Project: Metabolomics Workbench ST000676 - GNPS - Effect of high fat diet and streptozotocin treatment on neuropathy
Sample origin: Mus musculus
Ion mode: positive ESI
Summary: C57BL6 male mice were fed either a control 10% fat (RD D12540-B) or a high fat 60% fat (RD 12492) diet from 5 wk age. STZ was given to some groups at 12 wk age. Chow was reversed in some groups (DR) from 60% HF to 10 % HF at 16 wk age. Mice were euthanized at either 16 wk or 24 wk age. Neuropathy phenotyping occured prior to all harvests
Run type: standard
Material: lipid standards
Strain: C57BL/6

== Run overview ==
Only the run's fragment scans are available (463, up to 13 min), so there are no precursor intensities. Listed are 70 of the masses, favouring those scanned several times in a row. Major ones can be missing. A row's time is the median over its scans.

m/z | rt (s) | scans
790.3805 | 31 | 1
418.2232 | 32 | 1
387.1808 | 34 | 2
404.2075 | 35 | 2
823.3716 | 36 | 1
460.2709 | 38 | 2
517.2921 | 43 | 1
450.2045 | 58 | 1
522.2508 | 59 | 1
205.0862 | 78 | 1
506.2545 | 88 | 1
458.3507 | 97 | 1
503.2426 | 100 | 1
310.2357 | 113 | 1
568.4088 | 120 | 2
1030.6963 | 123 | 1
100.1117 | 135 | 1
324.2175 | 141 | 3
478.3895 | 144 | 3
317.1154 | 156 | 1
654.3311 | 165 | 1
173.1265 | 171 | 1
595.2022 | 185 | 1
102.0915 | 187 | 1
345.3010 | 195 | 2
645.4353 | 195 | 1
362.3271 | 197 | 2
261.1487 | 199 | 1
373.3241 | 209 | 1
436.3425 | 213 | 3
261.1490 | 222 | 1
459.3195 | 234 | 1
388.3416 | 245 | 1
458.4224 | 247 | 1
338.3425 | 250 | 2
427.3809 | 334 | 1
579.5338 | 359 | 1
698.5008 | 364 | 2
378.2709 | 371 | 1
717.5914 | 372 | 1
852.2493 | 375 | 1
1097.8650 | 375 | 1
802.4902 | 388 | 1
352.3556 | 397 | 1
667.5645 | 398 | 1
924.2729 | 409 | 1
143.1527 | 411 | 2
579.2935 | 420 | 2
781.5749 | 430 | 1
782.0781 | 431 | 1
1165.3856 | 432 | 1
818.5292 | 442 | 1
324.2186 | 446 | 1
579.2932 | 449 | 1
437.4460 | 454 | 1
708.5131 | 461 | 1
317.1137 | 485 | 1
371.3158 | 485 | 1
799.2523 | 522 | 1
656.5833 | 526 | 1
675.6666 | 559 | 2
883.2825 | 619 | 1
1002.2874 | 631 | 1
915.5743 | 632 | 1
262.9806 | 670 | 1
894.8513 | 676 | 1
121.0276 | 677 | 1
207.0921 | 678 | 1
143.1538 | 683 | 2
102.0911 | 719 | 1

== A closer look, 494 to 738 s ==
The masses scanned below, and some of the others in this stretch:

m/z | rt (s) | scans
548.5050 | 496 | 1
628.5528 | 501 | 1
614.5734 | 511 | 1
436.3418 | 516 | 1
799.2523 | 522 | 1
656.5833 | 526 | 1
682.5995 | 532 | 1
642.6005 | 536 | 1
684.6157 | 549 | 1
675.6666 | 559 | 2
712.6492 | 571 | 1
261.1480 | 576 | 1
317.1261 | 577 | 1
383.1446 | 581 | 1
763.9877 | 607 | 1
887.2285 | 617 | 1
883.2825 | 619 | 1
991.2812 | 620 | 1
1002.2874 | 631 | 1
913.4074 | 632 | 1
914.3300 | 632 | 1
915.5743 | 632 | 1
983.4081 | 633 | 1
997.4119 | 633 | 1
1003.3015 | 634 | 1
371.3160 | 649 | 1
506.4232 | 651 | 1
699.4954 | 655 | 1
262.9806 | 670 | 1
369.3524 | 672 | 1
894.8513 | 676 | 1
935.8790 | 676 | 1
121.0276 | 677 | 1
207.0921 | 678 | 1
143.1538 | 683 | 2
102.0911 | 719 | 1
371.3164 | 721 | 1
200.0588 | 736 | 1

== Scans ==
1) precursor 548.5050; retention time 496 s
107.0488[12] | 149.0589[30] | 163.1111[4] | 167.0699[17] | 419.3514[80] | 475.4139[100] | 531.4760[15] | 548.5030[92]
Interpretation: The ion is C35H66NO3+. Estimated probability 1.00. Class: Fatty Acyls.
Fragment ions:
107.0488 = C7H7O+
149.0589 = C9H9O2+
163.1111 = C11H15O+
167.0699 = C9H11O3+
419.3514 = C27H47O3+
475.4139 = C31H55O3+ loss of C4H11N
531.4760 = C35H63O3+ loss of NH3
548.5030 = C35H66NO3+ precursor

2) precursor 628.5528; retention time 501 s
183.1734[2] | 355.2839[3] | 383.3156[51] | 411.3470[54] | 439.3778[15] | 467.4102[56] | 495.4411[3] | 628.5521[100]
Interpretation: Lipid: TG 34:0 (C37H70O6, [M+NH4]+). Sum composition; the individual chains are not resolved.
Fragment ions:
183.1734 = C12H23O+
355.2839 = C21H39O4+
383.3156 = C23H43O4+
411.3470 = C25H47O4+
439.3778 = C27H51O4+
467.4102 = C29H55O4+
495.4411 = C31H59O4+
628.5521 = C37H74NO6+ precursor

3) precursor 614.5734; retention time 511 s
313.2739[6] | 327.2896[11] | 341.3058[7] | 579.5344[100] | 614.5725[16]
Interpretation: Tentative composition C37H76NO5+.
Fragment ions:
313.2739 = C19H37O3+
327.2896 = C20H39O3+
341.3058 = C21H41O3+
579.5344 = C37H71O4+ loss of H2O + NH3
614.5725 = C37H76NO5+ precursor

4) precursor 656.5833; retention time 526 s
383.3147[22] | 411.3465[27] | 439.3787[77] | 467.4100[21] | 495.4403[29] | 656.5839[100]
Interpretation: triacylglycerol; TG 36:0; C39H74O6; [M+NH4]+. Only the total of carbons and double bonds is known.
Fragment ions:
383.3147 = C23H43O4+
411.3465 = C25H47O4+
439.3787 = C27H51O4+
467.4100 = C29H55O4+
495.4403 = C31H59O4+
656.5839 = C39H78NO6+ precursor

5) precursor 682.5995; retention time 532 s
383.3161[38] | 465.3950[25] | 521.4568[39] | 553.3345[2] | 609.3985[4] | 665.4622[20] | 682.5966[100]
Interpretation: Lipid: TG 38:1 (C41H76O6, [M+NH4]+). Sum composition; the individual chains are not resolved.
Fragment ions:
383.3161 = C23H43O4+
465.3950 = C29H53O4+
521.4568 = C33H61O4+
682.5966 = C41H80NO6+ precursor

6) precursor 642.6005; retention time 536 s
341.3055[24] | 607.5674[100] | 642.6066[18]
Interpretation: Tentative composition C39H80NO5+.
Fragment ions:
341.3055 = C21H41O3+
607.5674 = C39H75O4+ loss of H2O + NH3
642.6066 = C39H80NO5+ precursor

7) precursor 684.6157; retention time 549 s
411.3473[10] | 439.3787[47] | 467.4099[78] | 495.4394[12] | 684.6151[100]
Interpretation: triacylglycerol; TG 38:0; C41H78O6; [M+NH4]+. Sum composition; the individual chains are not resolved.
Fragment ions:
411.3473 = C25H47O4+
439.3787 = C27H51O4+
467.4099 = C29H55O4+
495.4394 = C31H59O4+
684.6151 = C41H82NO6+ precursor

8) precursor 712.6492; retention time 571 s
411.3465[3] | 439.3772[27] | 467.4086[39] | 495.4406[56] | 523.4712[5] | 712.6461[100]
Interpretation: triacylglycerol; TG 40:0; C43H82O6; [M+NH4]+. Only the total of carbons and double bonds is known.
Fragment ions:
411.3465 = C25H47O4+
439.3772 = C27H51O4+
467.4086 = C29H55O4+
495.4406 = C31H59O4+
523.4712 = C33H63O4+
712.6461 = C43H86NO6+ precursor

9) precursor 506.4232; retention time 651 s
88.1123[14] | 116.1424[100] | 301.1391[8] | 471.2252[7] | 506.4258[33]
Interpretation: Fragments with one fitting formula: 116.1424 C7H18N+, 88.1123 C5H14N+. Formula candidates: C31H56NO4+ 0.17.

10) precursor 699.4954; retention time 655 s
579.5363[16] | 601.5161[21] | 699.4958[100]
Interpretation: Likely formula C37H73O8P ([M+Na]+, ion C37H73NaO8P+). Estimated probability 0.99. Class: Glycerophospholipids.
Fragment ions:
601.5161 = C37H70NaO4+ loss of H3PO4
699.4958 = C37H73NaO8P+ precursor

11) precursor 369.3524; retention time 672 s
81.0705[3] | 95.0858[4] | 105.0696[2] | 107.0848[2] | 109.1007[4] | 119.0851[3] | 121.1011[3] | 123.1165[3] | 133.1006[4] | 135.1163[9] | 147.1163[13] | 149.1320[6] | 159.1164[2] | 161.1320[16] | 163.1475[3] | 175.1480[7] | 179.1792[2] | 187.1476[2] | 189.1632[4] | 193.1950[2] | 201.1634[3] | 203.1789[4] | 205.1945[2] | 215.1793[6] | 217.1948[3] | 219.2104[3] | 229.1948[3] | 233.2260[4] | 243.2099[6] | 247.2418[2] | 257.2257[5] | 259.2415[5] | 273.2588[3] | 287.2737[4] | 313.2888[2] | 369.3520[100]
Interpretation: The ion is C27H45+. Estimated probability 1.00. Class: Steroids and steroid derivatives.
Fragment ions:
81.0705 = C6H9+
95.0858 = C7H11+
105.0696 = C8H9+
107.0848 = C8H11+
109.1007 = C8H13+
119.0851 = C9H11+
121.1011 = C9H13+
123.1165 = C9H15+
133.1006 = C10H13+
135.1163 = C10H15+
147.1163 = C11H15+
149.1320 = C11H17+
159.1164 = C12H15+
161.1320 = C12H17+
163.1475 = C12H19+
175.1480 = C13H19+
179.1792 = C13H23+
187.1476 = C14H19+
189.1632 = C14H21+
193.1950 = C14H25+
201.1634 = C15H21+
203.1789 = C15H23+
205.1945 = C15H25+
215.1793 = C16H23+
217.1948 = C16H25+
219.2104 = C16H27+
229.1948 = C17H25+
233.2260 = C17H29+
243.2099 = C18H27+
247.2418 = C18H31+
257.2257 = C19H29+
259.2415 = C19H31+
273.2588 = C20H33+ loss of C7H12
287.2737 = C21H35+ loss of C6H10
313.2888 = C23H37+ loss of C4H8
369.3520 = C27H45+ precursor

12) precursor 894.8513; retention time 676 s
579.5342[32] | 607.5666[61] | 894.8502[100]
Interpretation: Likely formula C56H108O6 ([M+NH4]+, ion C56H112NO6+). Estimated probability 1.00. Class: Glycerolipids.
Fragment ions:
579.5342 = C37H71O4+
607.5666 = C39H75O4+
894.8502 = C56H112NO6+ precursor

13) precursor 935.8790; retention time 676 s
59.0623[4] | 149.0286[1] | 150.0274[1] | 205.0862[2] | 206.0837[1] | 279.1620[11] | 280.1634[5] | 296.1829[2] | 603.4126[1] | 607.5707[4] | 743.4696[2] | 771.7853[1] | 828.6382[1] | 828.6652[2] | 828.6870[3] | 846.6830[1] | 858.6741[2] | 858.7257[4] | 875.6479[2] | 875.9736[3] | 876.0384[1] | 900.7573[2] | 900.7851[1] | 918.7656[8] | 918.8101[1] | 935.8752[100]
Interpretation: The ion is C58H115N2O6+. Another ion of the same compound would help confirm this.

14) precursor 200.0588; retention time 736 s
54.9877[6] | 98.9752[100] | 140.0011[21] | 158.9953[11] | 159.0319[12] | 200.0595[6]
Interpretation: Likely calcium adduct ion: CaC7H14NO3+. Estimated probability 0.58.

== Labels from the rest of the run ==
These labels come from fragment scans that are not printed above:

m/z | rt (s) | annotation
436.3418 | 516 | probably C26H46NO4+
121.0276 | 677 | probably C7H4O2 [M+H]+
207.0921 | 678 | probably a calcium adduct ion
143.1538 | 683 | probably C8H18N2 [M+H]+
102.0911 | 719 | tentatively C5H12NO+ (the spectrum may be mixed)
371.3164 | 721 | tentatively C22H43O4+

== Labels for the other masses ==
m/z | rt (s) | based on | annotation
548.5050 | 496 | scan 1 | C35H66NO3+
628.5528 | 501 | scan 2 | TG 34:0, C37H70O6 [M+NH4]+
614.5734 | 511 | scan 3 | tentatively C37H76NO5+
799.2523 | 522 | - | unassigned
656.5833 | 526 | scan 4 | TG 36:0, C39H74O6 [M+NH4]+
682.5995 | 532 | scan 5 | TG 38:1, C41H76O6 [M+NH4]+
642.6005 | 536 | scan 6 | tentatively C39H80NO5+
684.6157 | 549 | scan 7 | TG 38:0, C41H78O6 [M+NH4]+
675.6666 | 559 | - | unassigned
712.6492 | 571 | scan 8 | TG 40:0, C43H82O6 [M+NH4]+
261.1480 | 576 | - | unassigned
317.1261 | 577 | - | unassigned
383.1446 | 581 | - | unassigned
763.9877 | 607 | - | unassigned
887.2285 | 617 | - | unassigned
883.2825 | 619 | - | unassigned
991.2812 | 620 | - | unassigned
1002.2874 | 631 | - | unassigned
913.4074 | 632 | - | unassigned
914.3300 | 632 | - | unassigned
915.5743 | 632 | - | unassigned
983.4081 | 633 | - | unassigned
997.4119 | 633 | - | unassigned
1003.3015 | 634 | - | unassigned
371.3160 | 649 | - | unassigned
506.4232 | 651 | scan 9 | unassigned
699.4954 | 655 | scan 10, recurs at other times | probably C37H73O8P [M+Na]+ (perhaps background, or a peak's tail)
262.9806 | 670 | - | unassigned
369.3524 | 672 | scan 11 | C27H45+
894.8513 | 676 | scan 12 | probably C56H108O6 [M+NH4]+
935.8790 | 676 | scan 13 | probably C58H115N2O6+
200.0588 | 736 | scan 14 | probably a calcium adduct ion